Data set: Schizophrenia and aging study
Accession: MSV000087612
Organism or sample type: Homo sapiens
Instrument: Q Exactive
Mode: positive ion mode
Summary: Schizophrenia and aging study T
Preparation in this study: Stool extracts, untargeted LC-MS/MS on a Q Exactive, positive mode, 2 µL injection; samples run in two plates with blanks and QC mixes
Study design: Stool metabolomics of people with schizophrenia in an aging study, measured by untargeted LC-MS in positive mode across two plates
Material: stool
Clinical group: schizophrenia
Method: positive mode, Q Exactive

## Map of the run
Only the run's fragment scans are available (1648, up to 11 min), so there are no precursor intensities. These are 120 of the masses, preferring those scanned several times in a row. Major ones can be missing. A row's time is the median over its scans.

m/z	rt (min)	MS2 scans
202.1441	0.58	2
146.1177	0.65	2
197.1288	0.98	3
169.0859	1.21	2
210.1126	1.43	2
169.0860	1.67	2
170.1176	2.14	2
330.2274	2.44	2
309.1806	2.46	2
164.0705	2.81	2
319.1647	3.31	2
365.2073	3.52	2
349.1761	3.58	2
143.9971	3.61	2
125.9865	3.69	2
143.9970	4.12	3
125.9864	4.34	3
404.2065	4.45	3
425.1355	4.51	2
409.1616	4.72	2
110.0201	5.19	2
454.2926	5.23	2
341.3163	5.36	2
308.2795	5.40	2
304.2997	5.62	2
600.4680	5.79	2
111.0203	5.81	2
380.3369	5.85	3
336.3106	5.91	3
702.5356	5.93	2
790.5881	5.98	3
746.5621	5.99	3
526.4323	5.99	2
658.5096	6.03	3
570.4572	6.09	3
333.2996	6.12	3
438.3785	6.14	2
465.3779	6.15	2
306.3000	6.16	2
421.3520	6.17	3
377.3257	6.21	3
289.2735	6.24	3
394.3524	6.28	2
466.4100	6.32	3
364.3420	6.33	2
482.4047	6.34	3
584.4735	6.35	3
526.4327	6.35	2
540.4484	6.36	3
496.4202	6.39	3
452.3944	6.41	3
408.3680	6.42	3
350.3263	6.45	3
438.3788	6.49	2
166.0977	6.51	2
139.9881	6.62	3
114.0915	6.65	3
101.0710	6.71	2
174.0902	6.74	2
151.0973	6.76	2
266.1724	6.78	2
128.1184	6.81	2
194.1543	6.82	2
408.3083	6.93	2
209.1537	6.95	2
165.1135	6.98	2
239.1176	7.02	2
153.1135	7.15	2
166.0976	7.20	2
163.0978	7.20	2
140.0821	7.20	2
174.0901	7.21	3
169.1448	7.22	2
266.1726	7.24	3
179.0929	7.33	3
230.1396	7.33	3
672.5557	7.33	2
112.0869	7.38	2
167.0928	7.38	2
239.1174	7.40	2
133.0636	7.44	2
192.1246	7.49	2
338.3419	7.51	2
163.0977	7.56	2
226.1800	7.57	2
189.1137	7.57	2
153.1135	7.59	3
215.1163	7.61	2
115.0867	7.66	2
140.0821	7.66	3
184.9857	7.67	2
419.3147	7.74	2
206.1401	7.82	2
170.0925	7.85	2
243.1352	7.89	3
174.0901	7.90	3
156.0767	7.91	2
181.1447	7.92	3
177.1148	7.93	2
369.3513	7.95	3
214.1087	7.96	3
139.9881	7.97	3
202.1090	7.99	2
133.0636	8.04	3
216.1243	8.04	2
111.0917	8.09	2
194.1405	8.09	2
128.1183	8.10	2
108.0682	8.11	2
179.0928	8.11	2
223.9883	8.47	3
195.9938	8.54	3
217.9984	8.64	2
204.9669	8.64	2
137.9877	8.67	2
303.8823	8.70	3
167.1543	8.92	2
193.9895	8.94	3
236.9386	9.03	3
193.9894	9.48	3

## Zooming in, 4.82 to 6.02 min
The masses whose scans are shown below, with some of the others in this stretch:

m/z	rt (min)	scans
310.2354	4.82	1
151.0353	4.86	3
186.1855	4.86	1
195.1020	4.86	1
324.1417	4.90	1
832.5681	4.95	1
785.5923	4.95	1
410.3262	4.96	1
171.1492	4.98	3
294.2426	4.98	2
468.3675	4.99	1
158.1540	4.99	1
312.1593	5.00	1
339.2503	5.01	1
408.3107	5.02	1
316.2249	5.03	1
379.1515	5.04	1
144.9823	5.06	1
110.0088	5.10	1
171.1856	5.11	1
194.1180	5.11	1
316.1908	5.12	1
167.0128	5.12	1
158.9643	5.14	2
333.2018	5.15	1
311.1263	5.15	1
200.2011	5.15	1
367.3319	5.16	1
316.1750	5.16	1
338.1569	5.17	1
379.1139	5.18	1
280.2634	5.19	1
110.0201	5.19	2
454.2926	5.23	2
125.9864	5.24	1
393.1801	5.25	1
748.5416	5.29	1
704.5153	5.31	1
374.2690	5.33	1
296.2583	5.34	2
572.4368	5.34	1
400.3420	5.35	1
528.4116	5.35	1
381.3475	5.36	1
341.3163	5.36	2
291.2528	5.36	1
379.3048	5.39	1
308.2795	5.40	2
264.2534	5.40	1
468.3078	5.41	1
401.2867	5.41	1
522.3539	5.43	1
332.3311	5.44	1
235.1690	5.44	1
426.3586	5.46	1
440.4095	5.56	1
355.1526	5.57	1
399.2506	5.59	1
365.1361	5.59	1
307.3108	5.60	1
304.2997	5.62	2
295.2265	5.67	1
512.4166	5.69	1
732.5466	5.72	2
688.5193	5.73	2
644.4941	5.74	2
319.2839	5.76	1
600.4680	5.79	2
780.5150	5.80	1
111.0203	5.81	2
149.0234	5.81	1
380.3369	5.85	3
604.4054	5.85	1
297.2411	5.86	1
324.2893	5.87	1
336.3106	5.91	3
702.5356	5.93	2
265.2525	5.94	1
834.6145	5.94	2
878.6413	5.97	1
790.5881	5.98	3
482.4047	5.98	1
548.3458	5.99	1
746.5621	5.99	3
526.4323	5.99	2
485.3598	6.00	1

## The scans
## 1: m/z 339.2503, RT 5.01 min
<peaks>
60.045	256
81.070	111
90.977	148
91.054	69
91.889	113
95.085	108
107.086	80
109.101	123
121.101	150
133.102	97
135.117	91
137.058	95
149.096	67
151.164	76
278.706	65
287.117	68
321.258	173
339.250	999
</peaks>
Ion formula probably C18H36NaO4+. This scan alone may not settle the call.

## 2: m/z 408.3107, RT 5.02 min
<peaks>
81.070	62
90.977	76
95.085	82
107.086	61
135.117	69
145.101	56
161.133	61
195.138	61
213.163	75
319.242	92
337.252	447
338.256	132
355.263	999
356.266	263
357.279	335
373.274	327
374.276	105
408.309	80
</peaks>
[M+NH4]+ of C24H38O4; a weak lead is 7alpha-hydroxy-3-oxo-5beta-cholan-24-oate, CC(CCC(=O)O)C1CCC2C3C(O)CC4CC(=O)CCC4(C)C3CCC12C or something close to it. Estimated probability 0.68. Likely class: Steroids and steroid derivatives.
Candidates for C24H38O4 [M+NH4]+, with the chance of each: 7alpha-hydroxy-3-oxo-5beta-cholan-24-oate, CC(CCC(=O)O)C1CCC2C3C(O)CC4CC(=O)CCC4(C)C3CCC12C: 41% | 12alpha-hydroxy-3-oxo-5beta-cholan-24-oate, CC(CCC(=O)O)C1CCC2C3CCC4CC(=O)CCC4(C)C3CC(O)C12C: 24% | 3beta-Hydroxy-11-oxo-5beta-cholan-24-oic Acid, CC(CCC(=O)O)C1CCC2C3CCC4CC(O)CCC4(C)C3C(=O)CC12C: 6% | CC(CCC(=O)O)C1CCC2C3CC(=O)C4CC(O)CCC4(C)C3CCC12C: 5% | something else: 24%
Annotated peaks: m/z 81.070 C6H9+ | m/z 95.085 C7H11+ | m/z 107.086 C8H11+ | m/z 135.117 C10H15+ | m/z 145.101 C11H13+ | m/z 161.133 C12H17+ | m/z 195.138 C12H19O2+ | m/z 213.163 C16H21+ | m/z 319.242 C24H31+ | m/z 337.252 C24H33O+ | m/z 355.263 C24H35O2+ (2 H2O + NH3 lost) | m/z 373.274 C24H37O3+ (H2O + NH3 lost) | m/z 408.309 C24H42NO4+ precursor

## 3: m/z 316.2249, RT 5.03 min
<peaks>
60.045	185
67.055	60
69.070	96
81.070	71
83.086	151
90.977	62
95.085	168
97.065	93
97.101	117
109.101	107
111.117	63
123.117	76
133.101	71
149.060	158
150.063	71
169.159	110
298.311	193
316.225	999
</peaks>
Composition C18H31NNaO2+; not identified further. This ion alone may not settle the call. Estimated probability 0.98.
Annotated peaks: m/z 60.045 C2H6NO+ | m/z 67.055 C5H7+ | m/z 69.070 C5H9+ | m/z 81.070 C6H9+ | m/z 83.086 C6H11+ | m/z 95.085 C7H11+ | m/z 97.065 C6H9O+ | m/z 97.101 C7H13+ | m/z 109.101 C8H13+ | m/z 111.117 C8H15+ | m/z 123.117 C9H15+ | m/z 133.101 C10H13+ | m/z 149.060 C9H9O2+ | m/z 169.159 C11H21O+ | m/z 316.225 C18H31NNaO2+ precursor

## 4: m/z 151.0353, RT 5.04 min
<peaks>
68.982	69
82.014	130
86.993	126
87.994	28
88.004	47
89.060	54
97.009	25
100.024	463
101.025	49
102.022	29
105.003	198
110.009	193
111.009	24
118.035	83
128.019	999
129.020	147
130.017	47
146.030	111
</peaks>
Probably not a sample metabolite as such: magnesium adduct ion, MgC5H7N2O2+. Estimated probability 0.79.

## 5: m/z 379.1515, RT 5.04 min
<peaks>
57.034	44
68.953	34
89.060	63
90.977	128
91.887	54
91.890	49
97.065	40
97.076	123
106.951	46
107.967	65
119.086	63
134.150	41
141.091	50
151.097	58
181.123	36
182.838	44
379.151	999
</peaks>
Ion formula probably C21H24NaO5+. This scan alone may not settle the call.

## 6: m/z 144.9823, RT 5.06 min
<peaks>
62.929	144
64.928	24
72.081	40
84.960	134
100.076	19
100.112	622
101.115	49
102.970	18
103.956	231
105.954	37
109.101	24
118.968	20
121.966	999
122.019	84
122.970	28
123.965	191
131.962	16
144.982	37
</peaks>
Likely inorganic or metal-containing ion. This scan alone may not settle the call. Estimated probability 0.78.

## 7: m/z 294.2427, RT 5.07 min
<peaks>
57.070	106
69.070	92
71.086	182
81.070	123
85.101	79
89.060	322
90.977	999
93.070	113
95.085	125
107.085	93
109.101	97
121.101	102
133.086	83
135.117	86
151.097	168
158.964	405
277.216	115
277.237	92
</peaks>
Composition C18H32NO2+; not identified further. Some main peaks are unassigned, so the spectrum may be mixed.

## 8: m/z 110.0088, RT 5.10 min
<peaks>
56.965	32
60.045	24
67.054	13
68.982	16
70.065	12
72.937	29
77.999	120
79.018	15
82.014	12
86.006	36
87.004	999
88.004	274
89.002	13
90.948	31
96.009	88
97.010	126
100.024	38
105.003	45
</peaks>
Probably not a sample metabolite as such: magnesium adduct ion, MgC3H4NO2+. Estimated probability 0.94.

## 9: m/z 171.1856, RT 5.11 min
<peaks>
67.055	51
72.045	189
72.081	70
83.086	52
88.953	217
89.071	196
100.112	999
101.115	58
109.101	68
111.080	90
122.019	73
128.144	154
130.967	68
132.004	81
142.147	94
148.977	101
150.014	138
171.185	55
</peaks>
C10H23N2+; most likely C10H22N2 as [M+H]+. No structure assigned. Estimated probability 0.84.
Annotated peaks: m/z 67.055 C5H7+ | m/z 72.081 C4H10N+ (C6H13N lost) | m/z 83.086 C6H11+ (C4H12N2 lost) | m/z 100.112 C6H14N+ (C4H9N lost) | m/z 128.144 C8H18N+ (C2H5N lost) | m/z 171.185 C10H23N2+ precursor

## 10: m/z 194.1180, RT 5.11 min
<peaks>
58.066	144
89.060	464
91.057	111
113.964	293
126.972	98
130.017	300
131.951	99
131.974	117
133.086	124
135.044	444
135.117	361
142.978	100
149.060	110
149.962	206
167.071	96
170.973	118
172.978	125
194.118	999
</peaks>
Ion formula probably C11H16NO2+. This scan alone may not settle the call.

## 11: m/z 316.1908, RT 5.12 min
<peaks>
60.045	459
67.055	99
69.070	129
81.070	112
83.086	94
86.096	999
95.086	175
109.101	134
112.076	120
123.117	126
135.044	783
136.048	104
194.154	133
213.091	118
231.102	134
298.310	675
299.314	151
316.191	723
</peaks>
Tentatively piperettine, O=C(CCCCC=Cc1ccc2c(c1)OCO2)N1CCCCC1 (C19H25NO3, [M+H]+). Estimated probability 0.59.
Candidates for C19H25NO3 [M+H]+, with the chance of each: piperettine, O=C(CCCCC=Cc1ccc2c(c1)OCO2)N1CCCCC1: 59% | something else: 41%
Annotated peaks: m/z 60.045 C2H6NO+ | m/z 67.055 C5H7+ | m/z 69.070 C5H9+ | m/z 81.070 C6H9+ | m/z 83.086 C6H11+ | m/z 86.096 C5H12N+ | m/z 95.086 C7H11+ | m/z 109.101 C8H13+ | m/z 112.076 C6H10NO+ | m/z 123.117 C9H15+ | m/z 135.044 C8H7O2+ | m/z 194.154 C12H20NO+ | m/z 213.091 C14H13O2+ | m/z 231.102 C14H15O3+ (C5H11N lost) | m/z 316.191 C19H26NO3+ precursor

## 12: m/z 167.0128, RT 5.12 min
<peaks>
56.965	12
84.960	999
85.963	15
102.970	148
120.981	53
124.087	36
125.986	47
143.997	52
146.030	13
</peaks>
Likely inorganic or metal-containing ion. Estimated probability 0.80.

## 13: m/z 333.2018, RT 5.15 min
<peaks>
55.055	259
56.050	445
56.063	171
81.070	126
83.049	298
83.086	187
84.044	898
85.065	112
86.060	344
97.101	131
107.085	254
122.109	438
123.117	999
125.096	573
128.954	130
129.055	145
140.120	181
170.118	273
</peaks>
Ion formula probably C15H29N2O6+. This ion alone may not settle the call. Estimated probability 0.69.
Annotated peaks: m/z 55.055 C4H7+ | m/z 56.050 C3H6N+ | m/z 81.070 C6H9+ | m/z 83.049 C5H7O+ | m/z 83.086 C6H11+ | m/z 84.044 C4H6NO+ | m/z 85.065 C5H9O+ | m/z 86.060 C4H8NO+ | m/z 97.101 C7H13+ | m/z 107.085 C8H11+ | m/z 123.117 C9H15+ | m/z 125.096 C8H13O+ | m/z 129.055 C6H9O3+ | m/z 170.118 C9H16NO2+

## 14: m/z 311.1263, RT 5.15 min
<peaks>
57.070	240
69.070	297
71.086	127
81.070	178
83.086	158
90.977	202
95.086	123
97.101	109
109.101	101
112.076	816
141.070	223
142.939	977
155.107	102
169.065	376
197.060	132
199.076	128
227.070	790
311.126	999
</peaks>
Low-mass fragments fit 155.107 C9H15O2+, 141.070 C11H9+, 112.076 C6H10NO+, 109.101 C8H13+, 97.101 C7H13+, 95.086 C7H11+, 83.086 C6H11+, 81.070 C6H9+, 71.086 C5H11+, 69.070 C5H9+, 57.070 C4H9+.

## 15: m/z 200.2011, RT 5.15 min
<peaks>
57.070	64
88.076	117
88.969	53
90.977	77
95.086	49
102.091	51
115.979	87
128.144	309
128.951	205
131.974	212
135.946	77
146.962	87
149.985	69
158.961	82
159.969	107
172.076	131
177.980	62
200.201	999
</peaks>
Ion formula probably C12H26NO+.

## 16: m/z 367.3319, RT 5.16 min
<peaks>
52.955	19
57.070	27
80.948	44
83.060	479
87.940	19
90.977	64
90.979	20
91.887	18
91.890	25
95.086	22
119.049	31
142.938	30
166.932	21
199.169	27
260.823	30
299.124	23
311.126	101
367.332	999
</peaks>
C22H43N2O2+; most likely C22H42N2O2 as [M+H]+. No structure assigned. Estimated probability 0.80.
Annotated peaks: m/z 57.070 C4H9+ | m/z 83.060 C4H7N2+ | m/z 95.086 C7H11+ | m/z 119.049 C8H7O+ | m/z 199.169 C12H23O2+ | m/z 367.332 C22H43N2O2+ precursor

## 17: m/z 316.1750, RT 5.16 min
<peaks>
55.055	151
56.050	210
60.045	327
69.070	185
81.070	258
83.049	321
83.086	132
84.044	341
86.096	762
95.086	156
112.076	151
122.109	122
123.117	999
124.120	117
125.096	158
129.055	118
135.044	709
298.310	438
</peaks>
Ion formula probably C15H26NO6+. Estimated probability 0.78.
Annotated peaks: m/z 55.055 C4H7+ | m/z 56.050 C3H6N+ | m/z 60.045 C2H6NO+ | m/z 69.070 C5H9+ | m/z 81.070 C6H9+ | m/z 83.049 C5H7O+ | m/z 83.086 C6H11+ | m/z 84.044 C4H6NO+ | m/z 86.096 C5H12N+ | m/z 95.086 C7H11+ | m/z 112.076 C6H10NO+ | m/z 123.117 C9H15+ | m/z 125.096 C8H13O+ | m/z 129.055 C6H9O3+ | m/z 135.044 C8H7O2+

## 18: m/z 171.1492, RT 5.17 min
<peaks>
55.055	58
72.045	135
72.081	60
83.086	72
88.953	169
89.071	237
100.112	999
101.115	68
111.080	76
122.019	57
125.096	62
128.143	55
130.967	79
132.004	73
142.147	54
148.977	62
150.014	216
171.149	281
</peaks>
C9H19N2O+; most likely C9H18N2O as [M+H]+. No structure assigned. Estimated probability 0.84.
Annotated peaks: m/z 55.055 C4H7+ | m/z 72.045 C3H6NO+ (C6H13N lost) | m/z 72.081 C4H10N+ (C5H9NO lost) | m/z 83.086 C6H11+ (C3H8N2O lost) | m/z 89.071 C3H9N2O+ (C6H10 lost) | m/z 100.112 C6H14N+ (C3H5NO lost) | m/z 111.080 C7H11O+ (C2H8N2 lost) | m/z 125.096 C8H13O+ (CH6N2 lost) | m/z 128.143 C8H18N+ (HNCO lost) | m/z 171.149 C9H19N2O+ precursor

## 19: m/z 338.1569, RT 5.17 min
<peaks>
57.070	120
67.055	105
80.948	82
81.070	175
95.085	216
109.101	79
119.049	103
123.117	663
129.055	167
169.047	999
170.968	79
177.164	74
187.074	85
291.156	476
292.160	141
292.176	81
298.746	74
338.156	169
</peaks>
Ion formula probably C15H25NNaO6+. This ion alone may not settle the call. Estimated probability 0.76.
Annotated peaks: m/z 57.070 C4H9+ | m/z 67.055 C5H7+ | m/z 81.070 C6H9+ | m/z 95.085 C7H11+ | m/z 109.101 C8H13+ | m/z 119.049 C8H7O+ | m/z 123.117 C9H15+ | m/z 129.055 C6H9O3+ | m/z 169.047 C6H10NaO4+ | m/z 177.164 C13H21+ | m/z 338.156 C15H25NNaO6+ precursor

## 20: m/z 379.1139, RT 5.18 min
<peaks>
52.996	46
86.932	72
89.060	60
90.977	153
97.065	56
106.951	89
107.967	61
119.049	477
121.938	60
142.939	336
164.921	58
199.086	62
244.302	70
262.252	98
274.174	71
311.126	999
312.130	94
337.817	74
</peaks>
Low-mass fragments fit 97.065 C6H9O+, 89.060 C4H9O2+.

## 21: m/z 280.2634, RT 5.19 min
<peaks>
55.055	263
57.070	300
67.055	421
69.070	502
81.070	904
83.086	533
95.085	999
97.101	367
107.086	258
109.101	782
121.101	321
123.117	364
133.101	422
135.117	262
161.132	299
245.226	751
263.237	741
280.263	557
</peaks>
Composition C18H34NO+; not identified further. Estimated probability 1.00.
Annotated peaks: m/z 55.055 C4H7+ | m/z 57.070 C4H9+ | m/z 67.055 C5H7+ | m/z 69.070 C5H9+ | m/z 81.070 C6H9+ | m/z 83.086 C6H11+ | m/z 95.085 C7H11+ | m/z 97.101 C7H13+ | m/z 107.086 C8H11+ | m/z 109.101 C8H13+ | m/z 121.101 C9H13+ | m/z 123.117 C9H15+ | m/z 133.101 C10H13+ | m/z 135.117 C10H15+ | m/z 245.226 C18H29+ (H2O + NH3 lost) | m/z 263.237 C18H31O+ (NH3 lost) | m/z 280.263 C18H34NO+ precursor

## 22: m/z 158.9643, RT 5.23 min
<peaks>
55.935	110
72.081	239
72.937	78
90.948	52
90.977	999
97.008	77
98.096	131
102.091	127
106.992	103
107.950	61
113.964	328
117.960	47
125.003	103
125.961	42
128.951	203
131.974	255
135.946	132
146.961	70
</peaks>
Likely salt cluster ion. Estimated probability 0.80.

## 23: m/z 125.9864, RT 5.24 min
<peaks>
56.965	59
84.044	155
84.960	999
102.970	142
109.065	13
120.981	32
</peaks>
Probably not a sample metabolite as such: calcium adduct ion, CaC3H4NO2+. Estimated probability 0.65.

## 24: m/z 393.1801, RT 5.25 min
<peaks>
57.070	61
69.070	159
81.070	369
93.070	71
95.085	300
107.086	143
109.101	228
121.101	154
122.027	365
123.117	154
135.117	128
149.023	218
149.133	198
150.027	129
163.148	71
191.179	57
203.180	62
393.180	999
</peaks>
Ion formula probably C19H31NaO5P+. This ion alone may not settle the call. Estimated probability 0.71.
Annotated peaks: m/z 57.070 C4H9+ | m/z 69.070 C5H9+ | m/z 81.070 C6H9+ | m/z 93.070 C7H9+ | m/z 95.085 C7H11+ | m/z 107.086 C8H11+ | m/z 109.101 C8H13+ | m/z 121.101 C9H13+ | m/z 123.117 C9H15+ | m/z 135.117 C10H15+ | m/z 149.133 C11H17+ | m/z 163.148 C12H19+ | m/z 191.179 C14H23+ | m/z 203.180 C15H23+ | m/z 393.180 C19H31NaO5P+ precursor

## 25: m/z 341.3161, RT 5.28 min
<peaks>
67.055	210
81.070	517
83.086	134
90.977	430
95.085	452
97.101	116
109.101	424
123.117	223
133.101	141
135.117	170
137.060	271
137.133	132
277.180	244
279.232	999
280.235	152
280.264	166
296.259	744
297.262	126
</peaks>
Ion formula probably C20H41N2O2+. This scan alone may not settle the call. Estimated probability 0.79.
Annotated peaks: m/z 67.055 C5H7+ | m/z 81.070 C6H9+ | m/z 83.086 C6H11+ | m/z 95.085 C7H11+ | m/z 97.101 C7H13+ | m/z 109.101 C8H13+ | m/z 123.117 C9H15+ | m/z 133.101 C10H13+ | m/z 135.117 C10H15+ | m/z 137.060 C8H9O2+ | m/z 137.133 C10H17+ | m/z 280.264 C18H34NO+ (C2H7NO lost) | m/z 296.259 C18H34NO2+ (C2H7N lost)

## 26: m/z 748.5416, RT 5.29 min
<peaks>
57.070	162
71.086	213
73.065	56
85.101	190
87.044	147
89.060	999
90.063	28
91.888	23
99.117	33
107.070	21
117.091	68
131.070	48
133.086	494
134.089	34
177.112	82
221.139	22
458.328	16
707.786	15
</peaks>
[M+NH4]+ of C36H74O14; a weak lead is CCCCCCCCCCOCCOCCOCCOCCOCCOCCOCCOCCOCCOCCOCCOCCOCCO or something close to it. Estimated probability 0.60. Likely class: Organooxygen compounds.
Annotated peaks: m/z 57.070 C4H9+ | m/z 71.086 C5H11+ | m/z 73.065 C4H9O+ | m/z 85.101 C6H13+ | m/z 87.044 C4H7O2+ | m/z 89.060 C4H9O2+ | m/z 117.091 C6H13O2+ | m/z 131.070 C6H11O3+ | m/z 133.086 C6H13O3+ | m/z 177.112 C8H17O4+

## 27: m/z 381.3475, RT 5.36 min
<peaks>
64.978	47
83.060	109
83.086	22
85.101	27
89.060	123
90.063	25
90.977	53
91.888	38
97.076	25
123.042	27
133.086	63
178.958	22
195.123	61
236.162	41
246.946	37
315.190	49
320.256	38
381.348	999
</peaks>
Ion formula probably C23H45N2O2+. This ion alone may not settle the call.

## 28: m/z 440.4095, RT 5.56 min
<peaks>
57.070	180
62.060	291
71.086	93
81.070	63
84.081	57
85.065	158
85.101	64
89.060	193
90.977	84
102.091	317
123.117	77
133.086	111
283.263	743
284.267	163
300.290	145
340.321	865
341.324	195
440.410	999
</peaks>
C27H54NO3+; most likely C27H53NO3 as [M+H]+. No structure assigned. Estimated probability 0.84.
Candidates for C27H53NO3 [M+H]+, with the chance of each: CCCCCCCCCCCCCCCC(=O)OCCN1C(C)(C)CC(O)CC1(C)C (in silico): 13% | something else: 87%
Annotated peaks: m/z 57.070 C4H9+ | m/z 62.060 C2H8NO+ | m/z 71.086 C5H11+ | m/z 81.070 C6H9+ | m/z 84.081 C5H10N+ | m/z 85.065 C5H9O+ | m/z 85.101 C6H13+ | m/z 102.091 C5H12NO+ | m/z 123.117 C9H15+ | m/z 283.263 C18H35O2+ | m/z 300.290 C18H38NO2+ | m/z 340.321 C21H42NO2+ | m/z 440.410 C27H54NO3+ precursor

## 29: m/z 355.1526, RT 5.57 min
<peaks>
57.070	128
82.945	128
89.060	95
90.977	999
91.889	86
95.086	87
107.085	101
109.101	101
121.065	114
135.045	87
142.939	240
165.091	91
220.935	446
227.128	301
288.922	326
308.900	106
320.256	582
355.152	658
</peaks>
Low-mass fragments fit 165.091 C10H13O2+, 121.065 C8H9O+, 109.101 C8H13+, 107.085 C8H11+, 95.086 C7H11+, 89.060 C4H9O2+, 57.070 C4H9+.

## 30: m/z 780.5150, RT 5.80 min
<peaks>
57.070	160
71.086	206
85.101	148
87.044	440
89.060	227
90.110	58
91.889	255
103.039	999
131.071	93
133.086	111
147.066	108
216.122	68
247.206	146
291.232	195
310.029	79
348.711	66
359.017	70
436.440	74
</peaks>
Low-mass fragments fit 147.066 C6H11O4+, 133.086 C6H13O3+, 131.071 C6H11O3+, 103.039 C4H7O3+, 89.060 C4H9O2+, 87.044 C4H7O2+, 85.101 C6H13+, 71.086 C5H11+, 57.070 C4H9+.

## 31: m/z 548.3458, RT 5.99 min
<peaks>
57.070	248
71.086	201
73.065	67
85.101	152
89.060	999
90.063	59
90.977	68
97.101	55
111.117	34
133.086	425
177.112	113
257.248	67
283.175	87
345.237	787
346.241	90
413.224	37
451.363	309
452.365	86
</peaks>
[M+NH4]+ of C24H50O10S; a weak lead is CCCCCCCCCCCCOCCOCCOCCOCCOCCOCCOS(=O)(=O)O or something close to it. Estimated probability 0.53. Likely class: Organic sulfuric acids and derivatives. This scan alone may not settle the call.
Annotated peaks: m/z 57.070 C4H9+ | m/z 71.086 C5H11+ | m/z 73.065 C4H9O+ | m/z 85.101 C6H13+ | m/z 89.060 C4H9O2+ | m/z 97.101 C7H13+ | m/z 133.086 C6H13O3+ | m/z 177.112 C8H17O4+ | m/z 257.248 C16H33O2+ | m/z 283.175 C12H27O7+ | m/z 451.363 C24H51O7+ (H3NO3S lost)

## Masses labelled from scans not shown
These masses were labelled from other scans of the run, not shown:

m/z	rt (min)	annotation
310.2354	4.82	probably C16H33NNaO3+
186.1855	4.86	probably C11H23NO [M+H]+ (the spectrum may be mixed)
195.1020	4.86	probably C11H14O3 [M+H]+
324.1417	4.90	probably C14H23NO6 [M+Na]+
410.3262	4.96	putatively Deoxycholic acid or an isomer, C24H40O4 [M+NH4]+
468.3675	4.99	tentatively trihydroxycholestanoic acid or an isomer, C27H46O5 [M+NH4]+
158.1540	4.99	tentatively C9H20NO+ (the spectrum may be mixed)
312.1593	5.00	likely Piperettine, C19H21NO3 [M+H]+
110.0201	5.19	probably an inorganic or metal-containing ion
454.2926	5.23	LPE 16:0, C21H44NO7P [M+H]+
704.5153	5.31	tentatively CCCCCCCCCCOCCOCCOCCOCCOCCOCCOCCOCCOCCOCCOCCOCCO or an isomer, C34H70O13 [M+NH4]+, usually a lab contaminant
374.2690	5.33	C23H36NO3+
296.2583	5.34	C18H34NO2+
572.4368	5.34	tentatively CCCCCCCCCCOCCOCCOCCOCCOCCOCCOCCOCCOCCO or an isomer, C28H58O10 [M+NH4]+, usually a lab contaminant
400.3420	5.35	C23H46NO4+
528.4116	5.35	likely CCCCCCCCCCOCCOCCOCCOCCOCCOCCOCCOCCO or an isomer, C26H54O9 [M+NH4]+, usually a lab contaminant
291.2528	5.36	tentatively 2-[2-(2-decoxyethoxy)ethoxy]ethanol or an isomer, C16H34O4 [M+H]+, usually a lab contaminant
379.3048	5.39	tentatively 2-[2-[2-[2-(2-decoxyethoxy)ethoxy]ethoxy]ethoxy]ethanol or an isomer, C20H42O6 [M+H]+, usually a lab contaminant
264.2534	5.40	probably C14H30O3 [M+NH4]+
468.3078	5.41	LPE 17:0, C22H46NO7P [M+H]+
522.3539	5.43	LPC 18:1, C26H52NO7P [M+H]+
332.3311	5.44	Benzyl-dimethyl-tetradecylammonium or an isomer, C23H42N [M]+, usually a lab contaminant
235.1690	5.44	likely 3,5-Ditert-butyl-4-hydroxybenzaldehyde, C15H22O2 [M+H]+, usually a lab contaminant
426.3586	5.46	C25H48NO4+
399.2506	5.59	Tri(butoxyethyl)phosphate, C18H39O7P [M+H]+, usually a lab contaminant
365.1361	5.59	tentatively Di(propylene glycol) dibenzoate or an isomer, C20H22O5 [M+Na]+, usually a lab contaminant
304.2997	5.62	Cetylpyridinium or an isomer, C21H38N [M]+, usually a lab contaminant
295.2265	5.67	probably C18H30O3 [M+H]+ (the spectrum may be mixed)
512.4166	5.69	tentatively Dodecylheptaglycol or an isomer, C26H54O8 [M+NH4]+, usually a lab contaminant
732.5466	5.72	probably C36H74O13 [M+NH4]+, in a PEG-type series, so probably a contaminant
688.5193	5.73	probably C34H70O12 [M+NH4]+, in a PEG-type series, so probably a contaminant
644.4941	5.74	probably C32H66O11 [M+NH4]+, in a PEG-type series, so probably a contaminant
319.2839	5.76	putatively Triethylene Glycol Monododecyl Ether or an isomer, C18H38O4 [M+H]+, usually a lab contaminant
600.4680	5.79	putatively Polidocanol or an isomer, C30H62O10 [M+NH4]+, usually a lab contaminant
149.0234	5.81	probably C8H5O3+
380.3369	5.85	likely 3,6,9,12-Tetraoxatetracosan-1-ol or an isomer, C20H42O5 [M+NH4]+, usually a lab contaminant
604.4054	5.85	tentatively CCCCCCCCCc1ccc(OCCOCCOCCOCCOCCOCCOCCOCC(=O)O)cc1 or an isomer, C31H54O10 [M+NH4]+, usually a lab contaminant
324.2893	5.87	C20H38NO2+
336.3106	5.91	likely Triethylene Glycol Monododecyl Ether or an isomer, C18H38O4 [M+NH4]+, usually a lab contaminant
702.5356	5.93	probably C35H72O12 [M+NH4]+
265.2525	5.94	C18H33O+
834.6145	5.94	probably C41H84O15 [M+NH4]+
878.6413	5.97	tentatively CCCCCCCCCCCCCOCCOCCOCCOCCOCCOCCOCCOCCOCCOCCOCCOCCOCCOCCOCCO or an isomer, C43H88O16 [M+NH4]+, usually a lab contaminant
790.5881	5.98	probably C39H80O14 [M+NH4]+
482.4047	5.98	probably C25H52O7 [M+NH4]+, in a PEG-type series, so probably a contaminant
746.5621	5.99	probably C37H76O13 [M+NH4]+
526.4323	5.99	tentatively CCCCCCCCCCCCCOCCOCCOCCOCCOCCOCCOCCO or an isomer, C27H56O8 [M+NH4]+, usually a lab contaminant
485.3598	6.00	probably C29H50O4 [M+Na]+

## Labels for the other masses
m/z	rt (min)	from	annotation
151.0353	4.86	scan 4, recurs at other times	probably a magnesium adduct ion (perhaps background, or a peak's tail)
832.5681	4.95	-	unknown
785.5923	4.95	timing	probably [2M+H]+ of the molecule that gives 410.3262 (putatively Deoxycholic acid or an isomer)
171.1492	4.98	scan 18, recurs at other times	probably C9H18N2O [M+H]+ (perhaps background, or a peak's tail)
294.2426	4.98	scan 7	probably C18H32NO2+ (the spectrum may be mixed)
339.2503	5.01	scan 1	tentatively C18H36NaO4+
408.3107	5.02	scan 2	tentatively 7alpha-hydroxy-3-oxo-5beta-cholan-24-oate or an isomer, C24H38O4 [M+NH4]+
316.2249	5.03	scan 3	probably C18H31NNaO2+
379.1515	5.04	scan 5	tentatively C21H24NaO5+
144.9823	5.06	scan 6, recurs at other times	probably an inorganic or metal-containing ion (perhaps background, or a peak's tail)
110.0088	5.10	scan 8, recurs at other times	probably a magnesium adduct ion (perhaps background, or a peak's tail)
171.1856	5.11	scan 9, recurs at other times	probably C10H22N2 [M+H]+ (perhaps background, or a peak's tail)
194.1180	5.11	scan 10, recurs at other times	tentatively C11H16NO2+ (perhaps background, or a peak's tail)
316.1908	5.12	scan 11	tentatively piperettine, C19H25NO3 [M+H]+
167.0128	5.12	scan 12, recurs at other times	probably an inorganic or metal-containing ion (perhaps background, or a peak's tail)
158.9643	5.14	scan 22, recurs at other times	probably a salt cluster ion (perhaps background, or a peak's tail)
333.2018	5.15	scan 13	tentatively C15H29N2O6+
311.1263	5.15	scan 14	unknown
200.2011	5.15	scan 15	tentatively C12H26NO+
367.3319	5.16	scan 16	probably C22H42N2O2 [M+H]+
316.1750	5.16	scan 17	tentatively C15H26NO6+
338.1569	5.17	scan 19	tentatively C15H25NNaO6+
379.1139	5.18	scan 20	unknown
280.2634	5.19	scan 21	C18H34NO+
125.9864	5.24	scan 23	probably a calcium adduct ion
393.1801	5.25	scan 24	tentatively C19H31NaO5P+
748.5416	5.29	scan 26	tentatively CCCCCCCCCCOCCOCCOCCOCCOCCOCCOCCOCCOCCOCCOCCOCCOCCO or an isomer, C36H74O14 [M+NH4]+, usually a lab contaminant
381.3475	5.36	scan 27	tentatively C23H45N2O2+
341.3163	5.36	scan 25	tentatively C20H41N2O2+
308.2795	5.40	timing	probably [M+NH4]+ of the molecule that gives 291.2528 (tentatively 2-[2-(2-decoxyethoxy)ethoxy]ethanol or an isomer), usually a lab contaminant
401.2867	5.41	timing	probably [M+Na]+ of the molecule that gives 379.3048 (C20H42O6), usually a lab contaminant
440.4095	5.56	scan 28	probably C27H53NO3 [M+H]+
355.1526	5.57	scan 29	unknown
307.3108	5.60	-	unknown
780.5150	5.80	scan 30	unknown
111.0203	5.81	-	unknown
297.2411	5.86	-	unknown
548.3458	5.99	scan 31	tentatively CCCCCCCCCCCCOCCOCCOCCOCCOCCOCCOS(=O)(=O)O or an isomer, C24H50O10S [M+NH4]+, usually a lab contaminant

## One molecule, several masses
- At 4.96 min, 2 masses probably come from one molecule, putatively Deoxycholic acid or an isomer (C24H40O4): 410.3262 [M+NH4]+ and 785.5923 [2M+H]+.
- At 5.36 min, 2 masses probably come from one molecule, tentatively 2-[2-(2-decoxyethoxy)ethoxy]ethanol or an isomer (C16H34O4), usually a lab contaminant: 291.2528 [M+H]+ and 308.2795 [M+NH4]+.
- At 5.39 min, 2 masses probably come from one molecule, tentatively 2-[2-[2-[2-(2-decoxyethoxy)ethoxy]ethoxy]ethoxy]ethanol or an isomer (C20H42O6), usually a lab contaminant: 379.3048 [M+H]+ and 401.2867 [M+Na]+.